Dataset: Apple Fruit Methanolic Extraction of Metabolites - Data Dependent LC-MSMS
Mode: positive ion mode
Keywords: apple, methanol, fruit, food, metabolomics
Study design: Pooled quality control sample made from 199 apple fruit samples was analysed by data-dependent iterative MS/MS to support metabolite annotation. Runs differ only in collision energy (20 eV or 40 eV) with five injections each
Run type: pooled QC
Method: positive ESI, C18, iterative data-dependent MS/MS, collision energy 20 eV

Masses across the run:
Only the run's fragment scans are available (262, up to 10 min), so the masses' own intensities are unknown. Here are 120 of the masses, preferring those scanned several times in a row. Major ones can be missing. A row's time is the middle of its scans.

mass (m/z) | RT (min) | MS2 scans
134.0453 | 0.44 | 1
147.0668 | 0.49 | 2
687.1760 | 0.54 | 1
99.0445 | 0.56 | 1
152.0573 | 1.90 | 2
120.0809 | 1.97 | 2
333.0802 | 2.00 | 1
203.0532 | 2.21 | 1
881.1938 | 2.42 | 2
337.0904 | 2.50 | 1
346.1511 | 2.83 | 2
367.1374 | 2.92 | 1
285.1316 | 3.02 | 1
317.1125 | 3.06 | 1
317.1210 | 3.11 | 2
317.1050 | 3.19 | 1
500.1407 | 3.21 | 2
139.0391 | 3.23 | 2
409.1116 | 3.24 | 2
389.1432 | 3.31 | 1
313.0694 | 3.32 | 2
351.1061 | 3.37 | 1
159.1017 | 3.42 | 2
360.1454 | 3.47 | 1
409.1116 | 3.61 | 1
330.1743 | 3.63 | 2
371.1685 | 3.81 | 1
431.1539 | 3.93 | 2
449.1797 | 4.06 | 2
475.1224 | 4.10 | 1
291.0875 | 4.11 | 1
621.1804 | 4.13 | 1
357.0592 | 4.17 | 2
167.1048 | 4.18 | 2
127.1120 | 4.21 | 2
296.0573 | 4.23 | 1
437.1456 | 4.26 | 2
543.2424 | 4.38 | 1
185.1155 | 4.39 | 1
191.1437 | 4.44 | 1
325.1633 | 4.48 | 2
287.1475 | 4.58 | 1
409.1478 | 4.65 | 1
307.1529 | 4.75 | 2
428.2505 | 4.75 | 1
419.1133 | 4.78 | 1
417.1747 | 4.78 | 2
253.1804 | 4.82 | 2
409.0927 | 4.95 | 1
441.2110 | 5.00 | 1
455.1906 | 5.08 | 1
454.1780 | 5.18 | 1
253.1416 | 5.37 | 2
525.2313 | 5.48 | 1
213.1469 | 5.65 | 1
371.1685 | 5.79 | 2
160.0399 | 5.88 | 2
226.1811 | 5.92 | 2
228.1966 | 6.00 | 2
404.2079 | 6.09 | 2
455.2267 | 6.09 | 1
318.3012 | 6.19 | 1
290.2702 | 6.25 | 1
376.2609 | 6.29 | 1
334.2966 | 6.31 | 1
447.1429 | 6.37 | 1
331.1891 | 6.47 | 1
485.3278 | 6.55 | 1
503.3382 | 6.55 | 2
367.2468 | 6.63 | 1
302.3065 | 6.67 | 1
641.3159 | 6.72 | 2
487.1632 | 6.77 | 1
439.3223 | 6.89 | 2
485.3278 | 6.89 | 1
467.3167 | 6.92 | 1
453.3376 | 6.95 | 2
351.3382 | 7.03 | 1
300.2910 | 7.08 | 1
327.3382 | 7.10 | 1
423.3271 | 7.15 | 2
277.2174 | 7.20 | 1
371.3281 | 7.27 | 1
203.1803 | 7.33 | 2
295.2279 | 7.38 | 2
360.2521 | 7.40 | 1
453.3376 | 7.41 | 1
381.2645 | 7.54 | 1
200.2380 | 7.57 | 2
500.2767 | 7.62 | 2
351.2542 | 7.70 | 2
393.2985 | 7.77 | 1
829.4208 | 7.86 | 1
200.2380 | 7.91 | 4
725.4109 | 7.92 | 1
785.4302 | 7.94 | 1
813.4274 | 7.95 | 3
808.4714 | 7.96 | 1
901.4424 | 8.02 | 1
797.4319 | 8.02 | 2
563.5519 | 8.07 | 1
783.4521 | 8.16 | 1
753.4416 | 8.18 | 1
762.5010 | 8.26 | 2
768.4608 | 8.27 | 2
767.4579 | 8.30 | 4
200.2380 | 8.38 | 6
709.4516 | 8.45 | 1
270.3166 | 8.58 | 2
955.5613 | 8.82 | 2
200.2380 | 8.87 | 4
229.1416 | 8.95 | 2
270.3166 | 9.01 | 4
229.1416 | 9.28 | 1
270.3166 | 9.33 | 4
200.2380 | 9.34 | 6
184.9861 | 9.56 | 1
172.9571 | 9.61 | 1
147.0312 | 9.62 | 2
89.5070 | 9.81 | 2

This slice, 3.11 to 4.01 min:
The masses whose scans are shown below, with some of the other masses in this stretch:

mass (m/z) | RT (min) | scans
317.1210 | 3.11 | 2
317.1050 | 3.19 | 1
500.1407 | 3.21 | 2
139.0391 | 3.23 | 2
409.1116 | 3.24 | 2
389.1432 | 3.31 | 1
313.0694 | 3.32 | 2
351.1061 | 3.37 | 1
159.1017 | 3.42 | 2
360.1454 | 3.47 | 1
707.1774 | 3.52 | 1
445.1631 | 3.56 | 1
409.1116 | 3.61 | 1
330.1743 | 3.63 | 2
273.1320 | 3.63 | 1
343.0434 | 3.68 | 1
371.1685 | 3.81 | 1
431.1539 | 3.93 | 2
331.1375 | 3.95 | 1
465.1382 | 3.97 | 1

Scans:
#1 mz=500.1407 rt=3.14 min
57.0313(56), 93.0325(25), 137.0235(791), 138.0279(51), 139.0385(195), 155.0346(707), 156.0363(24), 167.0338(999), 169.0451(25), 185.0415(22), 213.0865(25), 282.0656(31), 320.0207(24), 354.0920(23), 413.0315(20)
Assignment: Likely formula C21H22O13 ([M+NH4]+, ion C21H26NO13+). Confidence 0.98.
Fragment ions:
137.0235: C7H5O3+
139.0385: C7H7O3+
155.0346: C7H7O4+
167.0338: C8H7O4+
Chance of each structure for C21H22O13 [M+NH4]+:
O=C(O)Cc1c(O)cc(OC2OC(CO)C(O)C(O)C2O)cc1OC(=O)c1ccc(O)c(O)c1: 0.10
O=C(O)Cc1c(O)cc(O)cc1OC1OC(COC(=O)c2ccc(O)c(O)c2)C(O)C(O)C1O (in silico): 0.04
none of these: 0.86

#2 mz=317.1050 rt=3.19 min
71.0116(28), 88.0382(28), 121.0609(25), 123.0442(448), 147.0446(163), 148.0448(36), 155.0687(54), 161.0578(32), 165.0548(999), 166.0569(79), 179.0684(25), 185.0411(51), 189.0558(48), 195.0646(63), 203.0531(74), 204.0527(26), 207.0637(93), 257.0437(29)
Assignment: Likely formula C17H16O6 ([M+H]+, ion C17H17O6+). Confidence 0.84.
Fragment ions:
123.0442: C7H7O2+
147.0446: C9H7O2+
165.0548: C9H9O3+
189.0558: C11H9O3+
195.0646: C10H11O4+

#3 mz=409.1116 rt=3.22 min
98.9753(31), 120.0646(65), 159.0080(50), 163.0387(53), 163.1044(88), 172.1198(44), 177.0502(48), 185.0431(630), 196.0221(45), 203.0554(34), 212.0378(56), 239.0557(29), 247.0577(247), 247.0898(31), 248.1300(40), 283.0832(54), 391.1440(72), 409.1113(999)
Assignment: Likely formula C17H22O10 ([M+Na]+, ion C17H22NaO10+). Confidence 0.76.
Fragment ions:
163.0387: C9H7O3+
185.0431: C6H10NaO5+
203.0554: C8H11O6+
239.0557: C11H11O6+
247.0577: C11H12NaO5+
283.0832: C13H15O7+
409.1113: C17H22NaO10+ (precursor)

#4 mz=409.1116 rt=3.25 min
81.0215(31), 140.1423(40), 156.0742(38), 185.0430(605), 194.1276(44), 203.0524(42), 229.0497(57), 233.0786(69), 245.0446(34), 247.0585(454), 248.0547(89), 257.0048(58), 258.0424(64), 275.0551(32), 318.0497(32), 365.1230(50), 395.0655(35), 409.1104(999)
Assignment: Best ion formula, uncertain: C17H22NaO10+. Confidence 0.62.
Fragment ions:
185.0430: C6H10NaO5+
203.0524: C6H12NaO6+
233.0786: C11H14NaO4+
247.0585: C11H12NaO5+
248.0547: C9H12O8+•
275.0551: C14H11O6+
365.1230: C16H22NaO8+ (loss of CO2)
409.1104: C17H22NaO10+ (precursor)

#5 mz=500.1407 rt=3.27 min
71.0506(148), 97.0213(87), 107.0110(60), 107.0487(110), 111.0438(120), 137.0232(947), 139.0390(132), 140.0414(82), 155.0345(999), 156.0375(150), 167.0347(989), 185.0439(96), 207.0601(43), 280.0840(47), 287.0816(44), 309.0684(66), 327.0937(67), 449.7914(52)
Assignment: Likely formula C21H22O13 ([M+NH4]+, ion C21H26NO13+). Confidence 0.95.
Fragment ions:
107.0487: C7H7O+
111.0438: C6H7O2+
137.0232: C7H5O3+
139.0390: C7H7O3+
155.0345: C7H7O4+
167.0347: C8H7O4+
185.0439: C8H9O5+
280.0840: C13H14NO6+
327.0937: C11H19O11+
Chance of each structure for C21H22O13 [M+NH4]+:
O=C(O)Cc1c(O)cc(OC2OC(CO)C(O)C(O)C2O)cc1OC(=O)c1ccc(O)c(O)c1: 0.10
O=C(O)Cc1c(O)cc(O)cc1OC1OC(COC(=O)c2ccc(O)c(O)c2)C(O)C(O)C1O (in silico): 0.04
none of these: 0.86

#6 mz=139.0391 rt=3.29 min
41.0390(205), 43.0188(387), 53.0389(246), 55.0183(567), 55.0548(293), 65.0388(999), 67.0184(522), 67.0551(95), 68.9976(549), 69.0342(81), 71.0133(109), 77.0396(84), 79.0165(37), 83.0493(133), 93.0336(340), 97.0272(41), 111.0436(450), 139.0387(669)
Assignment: Likely formula C7H6O3 ([M+H]+, ion C7H7O3+). Confidence 0.84.
Fragment ions:
41.0390: C3H5+ (loss of C4H2O3)
43.0188: C2H3O+ (loss of C5H4O2)
53.0389: C4H5+ (loss of C3H2O3)
55.0183: C3H3O+ (loss of C4H4O2)
55.0548: C4H7+ (loss of C3O3)
65.0388: C5H5+ (loss of C2H2O3)
67.0184: C4H3O+ (loss of C3H4O2)
67.0551: C5H7+ (loss of C2O3)
68.9976: C3HO2+ (loss of C4H6O)
69.0342: C4H5O+ (loss of C3H2O2)
71.0133: C3H3O2+ (loss of C4H4O)
77.0396: C6H5+ (loss of CH2O3)
83.0493: C5H7O+ (loss of C2O2)
93.0336: C6H5O+ (loss of CH2O2)
111.0436: C6H7O2+ (loss of CO)
139.0387: C7H7O3+ (precursor)
Chance of each structure for C7H6O3 [M+H]+:
3,6-dihydroxycyclohepta-2,4,6-trien-1-one, O=c1cc(O)ccc(O)c1: 0.09
6-methyl-4-oxopyran-2-carbaldehyde, Cc1cc(=O)cc(C=O)o1: 0.09
2-ethenyl-3-hydroxypyran-4-one, C=Cc1occc(=O)c1O: 0.06
3-ethenyl-4-hydroxypyran-2-one, C=Cc1c(O)ccoc1=O: 0.04
none of these: 0.72

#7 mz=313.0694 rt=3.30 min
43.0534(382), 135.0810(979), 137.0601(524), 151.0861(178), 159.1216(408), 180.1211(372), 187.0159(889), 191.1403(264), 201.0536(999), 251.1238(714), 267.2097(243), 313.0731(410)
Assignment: Best ion formula, uncertain: C15H14NaO6+. Confidence 0.67.
Fragment ions:
43.0534: C3H7+
135.0810: C9H11O+
137.0601: C8H9O2+
201.0536: C10H10NaO3+

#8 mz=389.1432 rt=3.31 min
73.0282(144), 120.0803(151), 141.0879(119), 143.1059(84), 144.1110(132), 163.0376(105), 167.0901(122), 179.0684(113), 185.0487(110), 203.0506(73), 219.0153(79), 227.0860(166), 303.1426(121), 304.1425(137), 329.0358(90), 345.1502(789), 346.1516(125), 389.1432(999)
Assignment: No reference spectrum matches. Formula: undetermined. Precursor loses C3H2O3 to 303.1426. Low-mass fragments fit 120.0803 C8H10N+, 73.0282 C3H5O2+. Often a marker: 120.0803 (phenylalanine immonium); isomers are possible.

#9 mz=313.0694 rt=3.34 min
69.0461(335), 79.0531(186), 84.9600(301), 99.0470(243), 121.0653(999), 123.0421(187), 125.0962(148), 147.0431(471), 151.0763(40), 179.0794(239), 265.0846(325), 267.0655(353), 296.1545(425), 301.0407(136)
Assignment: Best ion formula, uncertain: C15H14NaO6+. This ion alone may not settle the call.

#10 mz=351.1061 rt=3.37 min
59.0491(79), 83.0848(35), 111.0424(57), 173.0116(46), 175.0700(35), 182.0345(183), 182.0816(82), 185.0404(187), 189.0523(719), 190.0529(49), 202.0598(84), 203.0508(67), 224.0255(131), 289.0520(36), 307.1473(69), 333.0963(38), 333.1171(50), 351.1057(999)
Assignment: Likely formula C15H20O8 ([M+Na]+, ion C15H20NaO8+). Confidence 0.80.
Fragment ions:
59.0491: C3H7O+
83.0848: C6H11+
111.0424: C4H8NaO2+
189.0523: C9H10NaO3+
202.0598: C10H11NaO3+•
333.0963: C15H18NaO7+ (loss of H2O)
351.1057: C15H20NaO8+ (precursor)

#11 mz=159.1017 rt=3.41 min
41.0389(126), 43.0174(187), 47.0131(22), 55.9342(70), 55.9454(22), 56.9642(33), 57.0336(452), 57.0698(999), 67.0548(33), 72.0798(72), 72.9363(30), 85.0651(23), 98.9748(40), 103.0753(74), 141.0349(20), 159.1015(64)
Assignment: Likely formula C8H14O3 ([M+H]+, ion C8H15O3+). This scan alone may not settle the call. Confidence 0.76.
Fragment ions:
41.0389: C3H5+
43.0174: C2H3O+
57.0336: C3H5O+
57.0698: C4H9+
103.0753: C5H11O2+ (loss of C3H4O)
159.1015: C8H15O3+ (precursor)

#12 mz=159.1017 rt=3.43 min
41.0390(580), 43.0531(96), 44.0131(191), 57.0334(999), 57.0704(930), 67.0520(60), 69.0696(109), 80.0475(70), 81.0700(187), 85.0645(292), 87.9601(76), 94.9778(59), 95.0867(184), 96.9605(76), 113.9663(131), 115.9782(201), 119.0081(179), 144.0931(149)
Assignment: Likely formula C8H14O3 ([M+H]+, ion C8H15O3+). Confidence 0.82.
Fragment ions:
41.0390: C3H5+
57.0334: C3H5O+
57.0704: C4H9+
69.0696: C5H9+ (loss of C3H6O3)
81.0700: C6H9+ (loss of C2H6O3)
85.0645: C5H9O+ (loss of C3H6O2)
95.0867: C7H11+ (loss of CH2O2 + H2O)

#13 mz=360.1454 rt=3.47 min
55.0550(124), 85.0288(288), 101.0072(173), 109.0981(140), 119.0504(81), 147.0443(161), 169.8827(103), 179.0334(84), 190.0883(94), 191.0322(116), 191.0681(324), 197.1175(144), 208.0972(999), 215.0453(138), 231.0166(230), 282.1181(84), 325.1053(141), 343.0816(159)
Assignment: Likely formula C19H21NO6 ([M+H]+, ion C19H22NO6+). Confidence 0.70.
Fragment ions:
55.0550: C4H7+
85.0288: C4H5O2+
119.0504: C8H7O+
147.0443: C9H7O2+
179.0334: C9H7O4+
197.1175: C11H17O3+
208.0972: C11H14NO3+

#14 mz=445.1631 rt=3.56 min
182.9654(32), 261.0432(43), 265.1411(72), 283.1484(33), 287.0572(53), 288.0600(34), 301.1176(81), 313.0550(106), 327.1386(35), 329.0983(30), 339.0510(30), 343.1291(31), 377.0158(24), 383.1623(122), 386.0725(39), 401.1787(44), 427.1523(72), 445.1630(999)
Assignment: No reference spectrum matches. Formula: undetermined. Precursor loses H2O to 427.1523.

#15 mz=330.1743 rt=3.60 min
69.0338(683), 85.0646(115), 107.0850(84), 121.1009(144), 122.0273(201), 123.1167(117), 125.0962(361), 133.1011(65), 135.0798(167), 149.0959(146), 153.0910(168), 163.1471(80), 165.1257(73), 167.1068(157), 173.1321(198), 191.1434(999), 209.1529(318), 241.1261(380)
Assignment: Likely formula C16H27NO4S ([M+H]+, ion C16H28NO4S+). Confidence 0.92.
Fragment ions:
69.0338: C4H5O+
85.0646: C5H9O+
107.0850: C8H11+
121.1009: C9H13+
122.0273: C3H8NO2S+
123.1167: C9H15+
125.0962: C8H13O+
133.1011: C10H13+
135.0798: C9H11O+
149.0959: C10H13O+
153.0910: C9H13O2+
167.1068: C10H15O2+
173.1321: C13H17+
191.1434: C13H19O+
209.1529: C13H21O2+
241.1261: C13H21O2S+ (loss of C3H7NO2)

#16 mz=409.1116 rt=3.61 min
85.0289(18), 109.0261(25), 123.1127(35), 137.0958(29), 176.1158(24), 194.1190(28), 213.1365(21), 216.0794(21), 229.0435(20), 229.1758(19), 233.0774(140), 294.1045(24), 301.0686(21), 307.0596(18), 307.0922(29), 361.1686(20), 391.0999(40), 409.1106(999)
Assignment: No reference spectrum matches. Formula: undetermined. Precursor loses H2O to 391.0999, C6H8O6 to 233.0774. Low-mass fragments fit 85.0289 C4H5O2+.

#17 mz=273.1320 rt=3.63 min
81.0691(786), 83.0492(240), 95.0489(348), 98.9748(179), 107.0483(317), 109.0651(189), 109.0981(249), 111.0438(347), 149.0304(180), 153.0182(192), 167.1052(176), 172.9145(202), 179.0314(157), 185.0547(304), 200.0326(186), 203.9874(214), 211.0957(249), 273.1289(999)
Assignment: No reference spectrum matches. Formula: undetermined.

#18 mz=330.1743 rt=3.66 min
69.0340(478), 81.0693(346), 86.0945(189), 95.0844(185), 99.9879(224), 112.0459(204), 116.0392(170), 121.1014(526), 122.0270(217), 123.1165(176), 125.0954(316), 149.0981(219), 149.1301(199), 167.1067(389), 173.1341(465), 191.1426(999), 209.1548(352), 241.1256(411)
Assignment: Likely formula C16H27NO4S ([M+H]+, ion C16H28NO4S+). Confidence 0.88.
Fragment ions:
69.0340: C4H5O+
81.0693: C6H9+
121.1014: C9H13+
122.0270: C3H8NO2S+
123.1165: C9H15+
125.0954: C8H13O+
167.1067: C10H15O2+
191.1426: C13H19O+
209.1548: C13H21O2+
241.1256: C13H21O2S+ (loss of C3H7NO2)

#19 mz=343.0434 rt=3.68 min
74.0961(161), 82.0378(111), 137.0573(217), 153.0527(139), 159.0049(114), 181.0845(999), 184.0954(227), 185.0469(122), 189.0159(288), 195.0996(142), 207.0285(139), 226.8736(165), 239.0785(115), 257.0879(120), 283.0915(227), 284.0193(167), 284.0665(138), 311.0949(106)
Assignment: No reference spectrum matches. Formula: undetermined. Low-mass fragments fit 74.0961 C4H12N+.

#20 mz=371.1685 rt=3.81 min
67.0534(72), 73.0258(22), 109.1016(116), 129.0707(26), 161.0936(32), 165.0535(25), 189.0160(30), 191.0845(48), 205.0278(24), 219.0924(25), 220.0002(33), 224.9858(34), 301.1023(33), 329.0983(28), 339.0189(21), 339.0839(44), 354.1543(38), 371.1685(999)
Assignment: Best ion formula, uncertain: C16H28NaO8+.

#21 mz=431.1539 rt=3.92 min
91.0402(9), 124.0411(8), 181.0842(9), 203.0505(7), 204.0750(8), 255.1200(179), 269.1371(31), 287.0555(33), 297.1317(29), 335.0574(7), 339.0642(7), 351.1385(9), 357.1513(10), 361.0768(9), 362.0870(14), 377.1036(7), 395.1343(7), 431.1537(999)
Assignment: Best ion formula, uncertain: C17H28NaO11+. Confidence 0.77.
Fragment ions:
91.0402: C3H7O3+
181.0842: C8H14NaO3+
255.1200: C11H20NaO5+
269.1371: C12H22NaO5+
297.1317: C13H22NaO6+
357.1513: C15H26NaO8+ (loss of C2H2O3)
361.0768: C12H18NaO11+ (loss of C5H10)
431.1537: C17H28NaO11+ (precursor)

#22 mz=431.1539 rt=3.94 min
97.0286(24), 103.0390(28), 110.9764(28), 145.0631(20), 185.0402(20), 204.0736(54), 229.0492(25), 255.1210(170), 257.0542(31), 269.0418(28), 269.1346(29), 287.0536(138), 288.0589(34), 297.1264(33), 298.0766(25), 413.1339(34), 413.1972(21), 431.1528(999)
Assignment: Best ion formula, uncertain: C17H28NaO11+. This scan alone may not settle the call.

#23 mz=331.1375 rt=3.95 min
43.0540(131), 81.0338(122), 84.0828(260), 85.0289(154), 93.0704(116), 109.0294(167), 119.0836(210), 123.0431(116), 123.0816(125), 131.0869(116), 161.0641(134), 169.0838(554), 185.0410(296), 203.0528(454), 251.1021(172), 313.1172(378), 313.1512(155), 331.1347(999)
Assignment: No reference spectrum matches. Formula: undetermined. Precursor loses C6H10O5 to 169.0838. Low-mass fragments fit 123.0816 C8H11O+, 109.0294 C6H5O2+, 93.0704 C7H9+, 85.0289 C4H5O2+, 43.0540 C3H7+.

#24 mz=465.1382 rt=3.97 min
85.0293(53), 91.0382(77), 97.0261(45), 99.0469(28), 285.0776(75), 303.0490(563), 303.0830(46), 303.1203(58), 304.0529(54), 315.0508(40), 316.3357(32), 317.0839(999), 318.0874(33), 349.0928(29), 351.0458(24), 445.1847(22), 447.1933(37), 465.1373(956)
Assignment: Likely formula C20H26O11 ([M+Na]+, ion C20H26NaO11+). Confidence 0.74.
Fragment ions:
85.0293: C4H5O2+
97.0261: C3H6NaO2+
303.0490: C13H12NaO7+
303.0830: C14H16NaO6+
303.1203: C15H20NaO5+
317.0839: C11H18NaO9+
465.1373: C20H26NaO11+ (precursor)
Chance of each structure for C20H26O11 [M+Na]+:
O=C(C=Cc1ccccc1)OC1OC(COC2OCC(O)C(O)C2O)C(O)C(O)C1O: 0.16
1-O-E-Cinnamoyl-(6-arabinosylglucose), O=C(C=Cc1ccccc1)OC1OC(COC2OC(CO)C(O)C2O)C(O)C(O)C1O: 0.06
none of these: 0.78

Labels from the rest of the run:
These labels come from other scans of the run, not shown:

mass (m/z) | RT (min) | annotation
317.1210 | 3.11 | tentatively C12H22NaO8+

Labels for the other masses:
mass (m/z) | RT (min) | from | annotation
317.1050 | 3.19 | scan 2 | probably C17H16O6 [M+H]+
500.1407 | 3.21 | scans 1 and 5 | probably C21H22O13 [M+NH4]+
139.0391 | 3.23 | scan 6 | probably C7H6O3 [M+H]+
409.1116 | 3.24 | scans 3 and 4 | probably C17H22O10 [M+Na]+
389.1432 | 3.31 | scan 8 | not assigned
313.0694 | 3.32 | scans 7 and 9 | tentatively C15H14NaO6+
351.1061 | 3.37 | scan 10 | probably C15H20O8 [M+Na]+
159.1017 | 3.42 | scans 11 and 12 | probably C8H14O3 [M+H]+
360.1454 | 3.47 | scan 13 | probably C19H21NO6 [M+H]+
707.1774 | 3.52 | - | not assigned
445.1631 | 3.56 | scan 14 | not assigned
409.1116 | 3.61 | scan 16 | not assigned
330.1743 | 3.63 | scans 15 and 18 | probably C16H27NO4S [M+H]+
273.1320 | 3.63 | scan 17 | not assigned
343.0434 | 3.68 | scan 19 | not assigned
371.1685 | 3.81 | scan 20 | tentatively C16H28NaO8+
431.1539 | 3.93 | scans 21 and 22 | tentatively C17H28NaO11+
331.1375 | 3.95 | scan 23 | not assigned
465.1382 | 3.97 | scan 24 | probably C20H26O11 [M+Na]+